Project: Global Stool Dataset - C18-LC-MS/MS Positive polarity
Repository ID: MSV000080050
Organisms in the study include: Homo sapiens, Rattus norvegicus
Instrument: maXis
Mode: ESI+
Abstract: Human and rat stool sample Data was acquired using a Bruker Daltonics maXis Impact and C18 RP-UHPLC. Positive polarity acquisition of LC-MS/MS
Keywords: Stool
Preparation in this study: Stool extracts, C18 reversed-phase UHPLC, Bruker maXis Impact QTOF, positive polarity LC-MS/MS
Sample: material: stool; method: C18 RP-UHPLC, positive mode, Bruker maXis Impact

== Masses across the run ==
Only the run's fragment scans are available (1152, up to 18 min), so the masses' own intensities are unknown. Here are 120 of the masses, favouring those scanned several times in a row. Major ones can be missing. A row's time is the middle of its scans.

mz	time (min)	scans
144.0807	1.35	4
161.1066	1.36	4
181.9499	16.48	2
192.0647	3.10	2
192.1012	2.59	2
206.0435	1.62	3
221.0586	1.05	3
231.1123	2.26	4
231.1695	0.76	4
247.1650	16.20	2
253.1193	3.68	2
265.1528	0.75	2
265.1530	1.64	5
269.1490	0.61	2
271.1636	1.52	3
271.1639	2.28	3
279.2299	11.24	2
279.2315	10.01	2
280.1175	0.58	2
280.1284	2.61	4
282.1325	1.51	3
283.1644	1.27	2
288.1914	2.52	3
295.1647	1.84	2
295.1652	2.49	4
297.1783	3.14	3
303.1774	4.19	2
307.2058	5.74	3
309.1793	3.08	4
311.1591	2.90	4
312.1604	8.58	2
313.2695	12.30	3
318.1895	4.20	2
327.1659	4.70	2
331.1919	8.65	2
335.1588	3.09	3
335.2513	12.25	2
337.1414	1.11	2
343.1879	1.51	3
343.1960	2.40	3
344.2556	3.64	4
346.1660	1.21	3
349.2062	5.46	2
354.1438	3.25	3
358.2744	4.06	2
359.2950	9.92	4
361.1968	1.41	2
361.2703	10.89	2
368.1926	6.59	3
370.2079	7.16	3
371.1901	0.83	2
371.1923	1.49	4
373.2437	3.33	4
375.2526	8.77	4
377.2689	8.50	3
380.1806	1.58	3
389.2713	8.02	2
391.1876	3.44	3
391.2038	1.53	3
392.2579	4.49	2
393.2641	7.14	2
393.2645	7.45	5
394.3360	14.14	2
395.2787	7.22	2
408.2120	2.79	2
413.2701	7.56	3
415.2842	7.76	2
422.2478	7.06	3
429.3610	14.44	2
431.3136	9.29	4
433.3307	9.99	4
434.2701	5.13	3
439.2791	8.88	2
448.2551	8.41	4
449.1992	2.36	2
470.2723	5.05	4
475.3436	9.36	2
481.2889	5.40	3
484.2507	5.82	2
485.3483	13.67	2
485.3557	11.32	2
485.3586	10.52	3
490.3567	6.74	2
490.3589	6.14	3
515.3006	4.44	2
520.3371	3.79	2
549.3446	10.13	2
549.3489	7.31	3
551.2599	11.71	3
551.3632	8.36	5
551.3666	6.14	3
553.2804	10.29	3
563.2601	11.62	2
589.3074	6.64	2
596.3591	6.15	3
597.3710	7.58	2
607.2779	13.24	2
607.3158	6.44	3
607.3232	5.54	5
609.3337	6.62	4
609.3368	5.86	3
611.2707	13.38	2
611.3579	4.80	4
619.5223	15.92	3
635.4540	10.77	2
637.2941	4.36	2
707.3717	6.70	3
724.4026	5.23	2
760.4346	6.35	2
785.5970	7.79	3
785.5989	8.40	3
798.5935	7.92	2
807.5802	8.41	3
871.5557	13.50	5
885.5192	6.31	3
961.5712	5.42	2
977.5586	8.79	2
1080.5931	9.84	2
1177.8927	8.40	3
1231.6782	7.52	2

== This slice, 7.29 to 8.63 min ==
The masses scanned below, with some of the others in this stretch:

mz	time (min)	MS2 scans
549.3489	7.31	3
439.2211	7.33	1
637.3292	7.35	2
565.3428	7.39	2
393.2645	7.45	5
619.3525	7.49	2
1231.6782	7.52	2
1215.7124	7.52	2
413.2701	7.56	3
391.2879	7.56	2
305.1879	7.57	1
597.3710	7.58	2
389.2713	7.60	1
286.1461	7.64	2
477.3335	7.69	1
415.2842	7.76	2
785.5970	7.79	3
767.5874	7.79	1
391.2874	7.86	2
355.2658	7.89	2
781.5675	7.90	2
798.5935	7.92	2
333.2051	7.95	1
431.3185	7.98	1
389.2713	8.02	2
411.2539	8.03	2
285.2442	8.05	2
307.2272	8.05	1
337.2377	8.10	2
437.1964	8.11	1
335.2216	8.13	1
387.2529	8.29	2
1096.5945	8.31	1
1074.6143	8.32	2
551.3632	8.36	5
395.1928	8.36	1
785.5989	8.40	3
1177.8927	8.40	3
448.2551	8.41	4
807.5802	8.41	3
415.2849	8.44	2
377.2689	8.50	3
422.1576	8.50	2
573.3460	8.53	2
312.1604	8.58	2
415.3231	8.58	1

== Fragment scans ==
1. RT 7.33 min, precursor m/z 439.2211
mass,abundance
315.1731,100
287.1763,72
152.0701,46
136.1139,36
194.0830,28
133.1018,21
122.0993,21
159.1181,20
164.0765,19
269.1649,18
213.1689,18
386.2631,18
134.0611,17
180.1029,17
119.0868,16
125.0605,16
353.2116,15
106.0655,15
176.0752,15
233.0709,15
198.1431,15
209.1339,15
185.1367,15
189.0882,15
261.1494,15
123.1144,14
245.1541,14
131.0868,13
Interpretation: By mass alone: 159.1181 C12H15+, 136.1139 C9H14N+, 133.1018 C10H13+, 131.0868 C10H11+, 119.0868 C9H11+, 106.0655 C7H8N+.

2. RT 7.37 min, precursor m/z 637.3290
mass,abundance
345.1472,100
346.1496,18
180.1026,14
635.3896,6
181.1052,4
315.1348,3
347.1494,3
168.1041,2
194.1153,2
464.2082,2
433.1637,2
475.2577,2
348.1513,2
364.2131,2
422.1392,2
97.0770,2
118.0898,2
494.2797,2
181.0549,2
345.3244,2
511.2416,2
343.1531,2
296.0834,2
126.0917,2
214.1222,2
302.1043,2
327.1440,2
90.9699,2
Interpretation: Ion formula probably C34H45N4O8+. Estimated probability 0.64.
Annotated peaks: 180.1026 = C10H14NO2+

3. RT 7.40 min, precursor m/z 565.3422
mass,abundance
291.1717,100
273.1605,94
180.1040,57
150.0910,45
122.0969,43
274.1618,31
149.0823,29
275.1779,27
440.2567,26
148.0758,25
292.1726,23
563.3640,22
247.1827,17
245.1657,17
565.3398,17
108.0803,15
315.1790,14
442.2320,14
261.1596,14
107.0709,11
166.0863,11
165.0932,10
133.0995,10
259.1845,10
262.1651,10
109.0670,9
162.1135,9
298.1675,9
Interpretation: Ion formula probably C32H45N4O5+. This scan alone may not settle the call. Estimated probability 0.72.
Annotated peaks: 565.3398 = precursor; 442.2320 = C24H32N3O5+ (loss of C8H13N); 298.1675 = C15H24NO5+; 291.1717 = C16H23N2O3+; 273.1605 = C16H21N2O2+; 262.1651 = C12H24NO5+; 261.1596 = C15H21N2O2+; 247.1827 = C15H23N2O+; 245.1657 = C15H21N2O+; 180.1040 = C10H14NO2+; 166.0863 = C9H12NO2+; 162.1135 = C7H16NO3+; 150.0910 = C9H12NO+; 148.0758 = C9H10NO+; 122.0969 = C8H12N+; 108.0803 = C7H10N+; 107.0709 = C4H11O3+

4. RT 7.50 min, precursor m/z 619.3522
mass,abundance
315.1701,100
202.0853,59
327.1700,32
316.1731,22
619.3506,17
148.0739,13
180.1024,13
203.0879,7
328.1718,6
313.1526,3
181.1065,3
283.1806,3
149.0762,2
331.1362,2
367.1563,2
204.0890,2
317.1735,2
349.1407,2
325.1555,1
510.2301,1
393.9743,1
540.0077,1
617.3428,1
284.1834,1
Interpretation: [M+Na]+ of C33H48N4O6, probably Stercobilinogen, CCC1C(=O)NC(Cc2[nH]c(Cc3[nH]c(CC4NC(=O)C(C)C4CC)c(C)c3CCC(=O)O)c(CCC(=O)O)c2C)C1C. Estimated probability 0.76.
Annotated peaks: 619.3506 = precursor; 180.1024 = C10H14NO2+; 148.0739 = C7H11NNaO+
Ranked candidates for C33H48N4O6 [M+Na]+: 0.76 Stercobilinogen, CCC1C(=O)NC(Cc2[nH]c(Cc3[nH]c(CC4NC(=O)C(C)C4CC)c(C)c3CCC(=O)O)c(CCC(=O)O)c2C)C1C; 0.24 none of these

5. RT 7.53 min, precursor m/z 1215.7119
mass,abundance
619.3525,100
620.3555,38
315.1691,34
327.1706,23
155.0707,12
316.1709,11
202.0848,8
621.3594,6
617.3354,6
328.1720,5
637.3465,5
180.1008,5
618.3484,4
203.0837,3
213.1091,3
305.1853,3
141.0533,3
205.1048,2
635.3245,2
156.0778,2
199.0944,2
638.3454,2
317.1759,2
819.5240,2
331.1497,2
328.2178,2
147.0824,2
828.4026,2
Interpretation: Comes out with scan 4, and the two masses fit one molecule, C33H48N4O6, as [M+Na]+ there and [2M+Na]+ here. That would make the ion C66H96N8NaO12+.

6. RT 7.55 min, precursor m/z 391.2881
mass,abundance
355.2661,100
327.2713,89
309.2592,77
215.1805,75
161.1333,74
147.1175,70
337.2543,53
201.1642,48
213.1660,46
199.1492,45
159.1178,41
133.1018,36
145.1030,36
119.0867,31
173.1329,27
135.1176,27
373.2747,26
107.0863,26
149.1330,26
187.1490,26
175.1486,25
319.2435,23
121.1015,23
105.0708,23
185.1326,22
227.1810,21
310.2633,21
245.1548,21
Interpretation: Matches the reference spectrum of 12-Ketolithocholic acid. Formula C24H38O4, ion [M+H]+, structure CC(CCC(=O)O)C1CCC2C3CCC4CC(O)CCC4(C)C3CC(=O)C12C.
Annotated peaks: 373.2747 = C24H37O3+ (loss of H2O); 355.2661 = C24H35O2+ (loss of 2 H2O); 337.2543 = C24H33O+ (loss of 3 H2O); 327.2713 = C23H35O+ (loss of CH2O2 + H2O); 319.2435 = C24H31+; 309.2592 = C23H33+; 245.1548 = C16H21O2+ (loss of C8H18O2); 227.1810 = C17H23+ (loss of C7H16O4); 215.1805 = C16H23+ (loss of C8H16O4); 213.1660 = C16H21+ (loss of C8H18O4); 201.1642 = C15H21+ (loss of C9H18O4); 199.1492 = C15H19+ (loss of C9H20O4); 187.1490 = C14H19+; 185.1326 = C14H17+; 175.1486 = C13H19+; 173.1329 = C13H17+; 161.1333 = C12H17+; 159.1178 = C12H15+; 149.1330 = C11H17+; 147.1175 = C11H15+; 145.1030 = C11H13+; 135.1176 = C10H15+; 133.1018 = C10H13+; 121.1015 = C9H13+; 119.0867 = C9H11+; 107.0863 = C8H11+; 105.0708 = C8H9+

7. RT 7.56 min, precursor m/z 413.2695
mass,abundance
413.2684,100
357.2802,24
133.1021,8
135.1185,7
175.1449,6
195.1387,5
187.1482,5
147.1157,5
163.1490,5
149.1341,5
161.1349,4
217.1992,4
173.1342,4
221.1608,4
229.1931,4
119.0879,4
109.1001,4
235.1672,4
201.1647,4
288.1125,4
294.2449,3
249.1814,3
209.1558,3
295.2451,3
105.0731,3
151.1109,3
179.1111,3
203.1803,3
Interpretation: Appears at about the same time as scan 6, and the two masses fit one molecule, C24H38O4, as [M+H]+ there and [M+Na]+ here. So this ion is probably C24H38NaO4+.
Annotated peaks: 413.2684 = precursor; 295.2451 = C22H31+; 249.1814 = C14H26NaO2+ (loss of C10H12O2); 235.1672 = C13H24NaO2+ (loss of C11H14O2); 209.1558 = C13H21O2+; 203.1803 = C15H23+; 201.1647 = C15H21+; 195.1387 = C12H19O2+; 187.1482 = C14H19+; 173.1342 = C13H17+; 163.1490 = C12H19+; 149.1341 = C11H17+; 135.1185 = C10H15+; 133.1021 = C10H13+
Ranked candidates for C24H38O4 [M+Na]+: 0.25 Apocholic acid, CC(CCC(=O)O)C1CCC2=C3CCC4CC(O)CCC4(C)C3CC(O)C21C; 0.75 none of these

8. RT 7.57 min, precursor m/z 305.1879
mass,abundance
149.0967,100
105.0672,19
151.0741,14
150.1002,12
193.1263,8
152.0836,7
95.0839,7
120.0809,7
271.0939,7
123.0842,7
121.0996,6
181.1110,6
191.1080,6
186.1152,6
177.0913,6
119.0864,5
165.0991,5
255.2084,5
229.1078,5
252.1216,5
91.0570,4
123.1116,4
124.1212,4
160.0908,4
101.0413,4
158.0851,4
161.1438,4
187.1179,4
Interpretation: Ion formula probably C17H25N2O3+. This scan alone may not settle the call. Estimated probability 0.74.
Annotated peaks: 191.1080 = C12H15O2+ (loss of C5H10N2O); 177.0913 = C11H13O2+ (loss of C6H12N2O); 149.0967 = C10H13O+ (loss of C7H12N2O2); 120.0809 = C8H10N+ (loss of C9H15NO3); 119.0864 = C9H11+ (loss of C8H14N2O3); 105.0672 = C3H9N2O2+

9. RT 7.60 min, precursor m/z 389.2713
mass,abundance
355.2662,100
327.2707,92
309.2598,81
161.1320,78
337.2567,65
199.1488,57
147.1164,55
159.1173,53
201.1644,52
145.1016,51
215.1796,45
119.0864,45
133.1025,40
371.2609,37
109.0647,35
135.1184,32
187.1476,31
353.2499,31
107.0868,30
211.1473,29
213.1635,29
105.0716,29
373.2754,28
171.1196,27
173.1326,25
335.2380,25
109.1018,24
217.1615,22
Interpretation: The ion is C24H37O4+. Estimated probability 0.96.
Annotated peaks: 371.2609 = C24H35O3+ (loss of H2O); 353.2499 = C24H33O2+ (loss of 2 H2O); 335.2380 = C24H31O+ (loss of 3 H2O); 327.2707 = C23H35O+ (loss of CH2O3); 309.2598 = C23H33+ (loss of CH4O4); 215.1796 = C16H23+ (loss of C8H14O4); 213.1635 = C16H21+ (loss of C8H16O4); 211.1473 = C16H19+ (loss of C8H18O4); 201.1644 = C15H21+ (loss of C9H16O4); 199.1488 = C15H19+ (loss of C9H18O4); 187.1476 = C14H19+; 173.1326 = C13H17+; 161.1320 = C12H17+; 159.1173 = C12H15+; 147.1164 = C11H15+; 145.1016 = C11H13+; 135.1184 = C10H15+; 133.1025 = C10H13+; 119.0864 = C9H11+; 109.1018 = C8H13+; 109.0647 = C7H9O+; 107.0868 = C8H11+; 105.0716 = C8H9+

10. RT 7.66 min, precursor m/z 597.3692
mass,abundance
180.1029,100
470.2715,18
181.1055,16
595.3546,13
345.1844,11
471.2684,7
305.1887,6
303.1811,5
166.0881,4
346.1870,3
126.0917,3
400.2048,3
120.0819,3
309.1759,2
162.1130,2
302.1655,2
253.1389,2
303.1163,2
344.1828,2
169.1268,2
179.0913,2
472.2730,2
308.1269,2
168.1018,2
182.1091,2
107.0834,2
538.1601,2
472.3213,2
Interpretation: C33H49N4O6+; most likely C33H48N4O6 as [M+H]+. No structure assigned. Estimated probability 0.89.
Annotated peaks: 471.2684 = C30H35N2O3+; 470.2715 = C31H36NO3+; 180.1029 = C10H14NO2+
Ranked candidates for C33H48N4O6 [M+H]+: 0.62 Stercobilinogen, CCC1C(=O)NC(Cc2[nH]c(Cc3[nH]c(CC4NC(=O)C(C)C4CC)c(C)c3CCC(=O)O)c(CCC(=O)O)c2C)C1C; 0.38 none of these

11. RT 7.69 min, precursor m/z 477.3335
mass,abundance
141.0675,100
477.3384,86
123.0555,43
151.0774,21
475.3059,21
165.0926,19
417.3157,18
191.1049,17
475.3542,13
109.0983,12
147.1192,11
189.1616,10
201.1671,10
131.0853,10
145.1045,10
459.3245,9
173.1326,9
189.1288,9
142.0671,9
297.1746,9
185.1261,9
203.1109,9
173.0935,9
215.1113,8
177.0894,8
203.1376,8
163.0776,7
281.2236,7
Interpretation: Ion formula probably C27H45N2O5+. This scan alone may not settle the call. Estimated probability 0.80.
Annotated peaks: 477.3384 = precursor; 459.3245 = C27H43N2O4+ (loss of H2O); 417.3157 = C25H41N2O3+ (loss of C2H4O2); 281.2236 = C16H29N2O2+ (loss of C11H16O3); 191.1049 = C7H15N2O4+; 189.1616 = C9H21N2O2+; 189.1288 = C13H17O+; 173.1326 = C13H17+; 173.0935 = C7H13N2O3+; 165.0926 = C10H13O2+; 141.0675 = C6H9N2O2+; 131.0853 = C10H11+; 123.0555 = C6H7N2O+

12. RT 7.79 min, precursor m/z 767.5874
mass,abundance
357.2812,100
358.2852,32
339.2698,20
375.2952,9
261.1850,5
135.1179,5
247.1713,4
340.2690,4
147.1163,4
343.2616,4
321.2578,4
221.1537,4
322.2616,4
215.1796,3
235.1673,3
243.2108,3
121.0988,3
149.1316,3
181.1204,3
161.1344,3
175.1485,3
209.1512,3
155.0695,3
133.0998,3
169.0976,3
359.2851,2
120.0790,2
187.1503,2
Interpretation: C48H79O7+; most likely C48H78O7 as [M+H]+. No structure assigned. Estimated probability 0.89.
Annotated peaks: 357.2812 = C24H37O2+; 339.2698 = C24H35O+; 261.1850 = C17H25O2+; 247.1713 = C16H23O2+; 135.1179 = C10H15+
Ranked candidates for C48H78O7 [M+H]+: 0.12 CC(CCC(=O)OC1CCC2(C)C(C1)CC(O)C1C2CCC2(C)C(C(C)CCC(=O)O)CCC12)C1CCC2C3C(O)CC4CC(O)CCC4(C)C3CCC12C; 0.08 CC(CCC(=O)OC1CCC2(C)C(CCC3C2CC(O)C2(C)C(C(C)CCC(=O)O)CCC32)C1)C1CCC2C3CCC4CC(O)CCC4(C)C3CC(O)C12C; 0.03 CC(CCC(=O)O)C1CCC2C3C(O)CC4CC(OC(=O)CCC(C)C5CCC6C7CCC8CC(O)CCC8(C)C7CC(O)C56C)CCC4(C)C3CCC12C; 0.03 CC(CCC(=O)OC1CCC2(C)C(C1)CC(O)C1C2CCC2(C)C(C(C)CCC(=O)O)CCC12)C1CCC2C3CC(O)C4CC(O)CCC4(C)C3CCC12C; 0.03 CC(CCC(=O)OC1CC2CC(O)CCC2(C)C2CCC3(C)C(C(C)CCC(=O)O)CCC3C12)C1CCC2C3C(O)CC4CC(O)CCC4(C)C3CCC12C; 0.71 none of these

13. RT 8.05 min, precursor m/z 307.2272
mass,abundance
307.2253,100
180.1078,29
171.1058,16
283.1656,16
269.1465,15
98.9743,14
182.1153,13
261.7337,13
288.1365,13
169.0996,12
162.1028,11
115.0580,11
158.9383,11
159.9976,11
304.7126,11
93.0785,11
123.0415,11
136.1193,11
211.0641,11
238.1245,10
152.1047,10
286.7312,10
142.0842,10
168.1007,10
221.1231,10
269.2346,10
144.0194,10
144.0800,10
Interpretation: The ion is C17H32NaO3+. Another ion of the same compound would help confirm this. Some main peaks are unassigned, so the spectrum may be mixed.

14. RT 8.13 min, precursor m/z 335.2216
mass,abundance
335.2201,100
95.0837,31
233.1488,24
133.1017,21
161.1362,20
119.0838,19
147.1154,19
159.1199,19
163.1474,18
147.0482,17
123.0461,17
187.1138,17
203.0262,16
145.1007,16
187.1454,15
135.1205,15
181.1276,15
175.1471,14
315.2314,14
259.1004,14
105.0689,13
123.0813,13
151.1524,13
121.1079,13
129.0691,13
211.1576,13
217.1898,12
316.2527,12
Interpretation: Ion formula probably C18H32NaO4+. Another ion of the same compound would help confirm this.

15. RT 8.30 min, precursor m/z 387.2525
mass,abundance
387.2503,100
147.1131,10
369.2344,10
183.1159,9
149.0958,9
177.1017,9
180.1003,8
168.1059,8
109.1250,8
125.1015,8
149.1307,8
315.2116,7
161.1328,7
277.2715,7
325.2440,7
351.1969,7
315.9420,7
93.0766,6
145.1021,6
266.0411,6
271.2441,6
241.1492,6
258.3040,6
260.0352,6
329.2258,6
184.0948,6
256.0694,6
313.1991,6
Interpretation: Ion formula probably C22H36NaO4+.

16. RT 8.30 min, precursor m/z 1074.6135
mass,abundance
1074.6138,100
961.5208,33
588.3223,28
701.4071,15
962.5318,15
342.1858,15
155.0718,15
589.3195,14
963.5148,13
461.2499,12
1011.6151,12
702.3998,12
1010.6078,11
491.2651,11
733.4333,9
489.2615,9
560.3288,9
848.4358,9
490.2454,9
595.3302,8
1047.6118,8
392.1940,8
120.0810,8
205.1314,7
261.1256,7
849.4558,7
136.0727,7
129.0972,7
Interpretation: C56H84N9O10S+; most likely C56H83N9O10S as [M+H]+. No structure assigned. Estimated probability 0.74.
Annotated peaks: 1074.6138 = precursor; 136.0727 = C3H10N3O3+; 120.0810 = C8H10N+
Ranked candidates for C56H83N9O10S [M+H]+: 0.45 CCC(C)C1N=C(O)C(CC(C)C)N=C(O)C(CC[S+](C)[O-])N=C(O)C(C(C)CC)N=C(O)C(C(C)C)N=C(O)C(Cc2ccccc2)N=C(O)C(Cc2ccccc2)N=C(O)C2CCCN2C(=O)C2CCCN2C1=O; 0.17 Cyclolinopeptide C, CCC(C)C1NC(=O)C(CC[S+](C)[O-])NC(=O)C(C(C)CC)NC(=O)C(C(C)C)NC(=O)C(Cc2ccccc2)NC(=O)C(Cc2ccccc2)NC(=O)C2CCCN2C(=O)C2CCCN2C(=O)C(C(C)CC)NC1=O; 0.38 none of these

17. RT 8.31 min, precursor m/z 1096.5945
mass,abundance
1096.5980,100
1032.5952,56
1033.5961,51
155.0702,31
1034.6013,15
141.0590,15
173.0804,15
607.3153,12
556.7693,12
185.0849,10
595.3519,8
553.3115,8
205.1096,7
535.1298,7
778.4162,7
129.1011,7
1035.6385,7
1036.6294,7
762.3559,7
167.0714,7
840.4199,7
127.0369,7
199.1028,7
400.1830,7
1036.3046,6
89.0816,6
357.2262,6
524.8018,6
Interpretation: Appears at about the same time as scan 16, and the two masses fit one molecule, C56H83N9O10S, as [M+H]+ there and [M+Na]+ here. That would make the ion C56H83N9NaO10S+.
Annotated peaks: 1096.5980 = precursor; 1036.6294 = C55H83N9NaO9+ (loss of COS); 205.1096 = C10H13N4O+

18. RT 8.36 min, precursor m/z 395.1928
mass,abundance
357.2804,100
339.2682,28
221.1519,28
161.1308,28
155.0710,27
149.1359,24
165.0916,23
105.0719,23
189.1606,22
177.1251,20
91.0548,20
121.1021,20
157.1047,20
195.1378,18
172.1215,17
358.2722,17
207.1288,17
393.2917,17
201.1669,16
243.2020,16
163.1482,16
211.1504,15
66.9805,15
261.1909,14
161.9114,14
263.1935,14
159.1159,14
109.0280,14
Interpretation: By mass alone: 121.1021 C9H13+, 91.0548 C7H7+.

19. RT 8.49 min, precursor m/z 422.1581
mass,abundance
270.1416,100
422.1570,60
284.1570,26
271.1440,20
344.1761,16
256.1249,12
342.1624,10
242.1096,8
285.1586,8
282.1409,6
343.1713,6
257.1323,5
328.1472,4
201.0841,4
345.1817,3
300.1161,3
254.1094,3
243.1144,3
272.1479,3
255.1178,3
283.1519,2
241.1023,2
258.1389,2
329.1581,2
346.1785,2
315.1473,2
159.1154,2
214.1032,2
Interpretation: [M+H]+ of C20H24FN3O4S; a weak lead is CC(C)c1nc(N(C)S(C)(=O)=O)nc(-c2ccc(F)cc2)c1C=CC1OCCO1 or something close to it. Estimated probability 0.52.
Annotated peaks: 422.1570 = precursor; 344.1761 = C19H23FN3O2+ (loss of CH2O2S); 284.1570 = C17H19FN3+ (loss of C3H6O4S); 282.1409 = C17H17FN3+ (loss of C3H8O4S); 270.1416 = C16H17FN3+ (loss of C4H8O4S); 256.1249 = C15H15FN3+ (loss of C5H10O4S); 242.1096 = C14H13FN3+ (loss of C6H12O4S); 201.0841 = C12H10FN2+

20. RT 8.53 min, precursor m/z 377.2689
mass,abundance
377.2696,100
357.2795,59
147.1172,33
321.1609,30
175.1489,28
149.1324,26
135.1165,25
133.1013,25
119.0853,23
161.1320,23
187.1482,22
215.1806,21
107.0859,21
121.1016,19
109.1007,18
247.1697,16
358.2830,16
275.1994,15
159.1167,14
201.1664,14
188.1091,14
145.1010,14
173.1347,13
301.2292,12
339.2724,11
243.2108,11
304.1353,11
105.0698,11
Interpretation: Ion formula probably C23H37O4+. Estimated probability 0.79.
Annotated peaks: 377.2696 = precursor; 275.1994 = C18H27O2+ (loss of C5H10O2); 247.1697 = C16H23O2+ (loss of C7H14O2); 243.2108 = C18H27+ (loss of C5H10O4); 215.1806 = C16H23+ (loss of C7H14O4); 187.1482 = C14H19+ (loss of C9H18O4); 175.1489 = C13H19+; 161.1320 = C12H17+; 159.1167 = C12H15+; 149.1324 = C11H17+; 147.1172 = C11H15+; 145.1010 = C11H13+; 135.1165 = C10H15+; 133.1013 = C10H13+; 121.1016 = C9H13+; 119.0853 = C9H11+; 109.1007 = C8H13+; 107.0859 = C8H11+; 105.0698 = C8H9+

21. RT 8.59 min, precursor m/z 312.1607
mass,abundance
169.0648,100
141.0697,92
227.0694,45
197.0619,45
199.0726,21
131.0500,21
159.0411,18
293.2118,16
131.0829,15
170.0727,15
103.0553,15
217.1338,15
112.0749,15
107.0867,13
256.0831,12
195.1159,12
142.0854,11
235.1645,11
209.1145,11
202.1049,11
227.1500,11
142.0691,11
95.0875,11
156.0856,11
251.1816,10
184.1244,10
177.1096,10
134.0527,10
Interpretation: [M+H]+ of C19H21NO3, probably Piperettine, O=C(C=CC=CC=Cc1ccc2c(c1)OCO2)N1CCCCC1. Estimated probability 0.70.
Annotated peaks: 227.0694 = C14H11O3+ from *C(=O)C=CC=CC=Cc1ccc2c(c1)OCO2; 197.0619 = C13H9O2+ (loss of C6H13NO); 195.1159 = C15H15+ (loss of C4H7NO3); 169.0648 = C12H9O+ (loss of C7H13NO2); 142.0854 = C7H12NO2+ (loss of C12H10O); 141.0697 = C11H9+ (loss of C8H13NO3); 131.0500 = C9H7O+ (loss of C10H15NO2); 112.0749 = C6H10NO+ from *C(=O)N1CCCCC1; 107.0867 = C8H11+; 103.0553 = C8H7+
Ranked candidates for C19H21NO3 [M+H]+: 0.70 Piperettine, O=C(C=CC=CC=Cc1ccc2c(c1)OCO2)N1CCCCC1; 0.30 none of these

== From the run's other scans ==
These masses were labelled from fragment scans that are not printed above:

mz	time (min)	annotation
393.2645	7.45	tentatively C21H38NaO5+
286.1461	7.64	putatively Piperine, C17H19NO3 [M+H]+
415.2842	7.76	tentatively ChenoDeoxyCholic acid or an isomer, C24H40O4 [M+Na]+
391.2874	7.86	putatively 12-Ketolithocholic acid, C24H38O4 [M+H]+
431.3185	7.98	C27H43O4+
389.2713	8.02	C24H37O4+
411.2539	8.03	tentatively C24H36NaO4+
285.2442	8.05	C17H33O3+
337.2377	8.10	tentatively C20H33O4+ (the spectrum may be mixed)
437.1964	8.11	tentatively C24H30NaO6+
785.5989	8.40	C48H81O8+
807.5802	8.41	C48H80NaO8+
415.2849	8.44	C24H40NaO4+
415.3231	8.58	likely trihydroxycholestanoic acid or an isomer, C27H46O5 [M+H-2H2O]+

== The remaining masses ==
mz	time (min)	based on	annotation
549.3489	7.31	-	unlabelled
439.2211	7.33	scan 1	unlabelled
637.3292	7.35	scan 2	tentatively C34H45N4O8+
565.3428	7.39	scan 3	tentatively C32H45N4O5+
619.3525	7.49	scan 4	likely Stercobilinogen, C33H48N4O6 [M+Na]+
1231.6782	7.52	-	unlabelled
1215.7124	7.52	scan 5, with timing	probably [2M+Na]+ of the molecule that gives 619.3525 (likely Stercobilinogen)
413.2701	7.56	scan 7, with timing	probably [M+Na]+ of the molecule that gives 391.2879 (putatively 12-Ketolithocholic acid)
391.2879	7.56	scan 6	putatively 12-Ketolithocholic acid, C24H38O4 [M+H]+
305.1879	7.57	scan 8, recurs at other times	tentatively C17H25N2O3+ (perhaps background, or a peak's tail)
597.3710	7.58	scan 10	probably C33H48N4O6 [M+H]+
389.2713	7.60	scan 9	C24H37O4+
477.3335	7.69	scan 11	tentatively C27H45N2O5+
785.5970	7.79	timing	probably [2M+H]+ of the molecule that gives 415.2842 (tentatively ChenoDeoxyCholic acid or an isomer)
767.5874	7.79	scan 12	probably C48H78O7 [M+H]+
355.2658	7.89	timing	probably [M+H-2H2O]+ of the molecule that gives 391.2874 (putatively 12-Ketolithocholic acid)
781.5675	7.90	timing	probably [2M+H]+ of the molecule that gives 391.2874 (putatively 12-Ketolithocholic acid)
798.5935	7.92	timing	probably [2M+NH4]+ of the molecule that gives 391.2874 (putatively 12-Ketolithocholic acid)
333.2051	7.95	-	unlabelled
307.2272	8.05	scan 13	probably C17H32NaO3+ (the spectrum may be mixed)
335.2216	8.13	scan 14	tentatively C18H32NaO4+
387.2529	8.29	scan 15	tentatively C22H36NaO4+
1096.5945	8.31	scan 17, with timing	probably [M+Na]+ of the molecule that gives 1074.6143 (C56H83N9O10S)
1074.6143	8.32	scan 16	probably C56H83N9O10S [M+H]+
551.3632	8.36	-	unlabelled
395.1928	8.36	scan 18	unlabelled
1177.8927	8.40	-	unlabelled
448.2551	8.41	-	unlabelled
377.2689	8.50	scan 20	tentatively C23H37O4+
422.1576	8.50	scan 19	tentatively CC(C)c1nc(N(C)S(C)(=O)=O)nc(-c2ccc(F)cc2)c1C=CC1OCCO1 or an isomer, C20H24FN3O4S [M+H]+
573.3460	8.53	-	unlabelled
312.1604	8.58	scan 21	likely Piperettine, C19H21NO3 [M+H]+

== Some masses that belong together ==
- At 7.49 min, 2 masses probably come from one molecule, likely Stercobilinogen (C33H48N4O6): 619.3525 [M+Na]+ and 1215.7124 [2M+Na]+.
- At 7.56 min, 2 masses probably come from one molecule, putatively 12-Ketolithocholic acid (C24H38O4): 391.2879 [M+H]+ and 413.2701 [M+Na]+.
- At 7.76 min, 2 masses probably come from one molecule, tentatively ChenoDeoxyCholic acid or an isomer (C24H40O4): 415.2842 [M+Na]+ and 785.5970 [2M+H]+.
- At 7.86 min, 4 masses probably come from one molecule, putatively 12-Ketolithocholic acid (C24H38O4): 391.2874 [M+H]+, 355.2658 [M+H-2H2O]+, 781.5675 [2M+H]+ and 798.5935 [2M+NH4]+.
- At 8.32 min, 2 masses probably come from one molecule, C56H83N9O10S: 1074.6143 [M+H]+ and 1096.5945 [M+Na]+.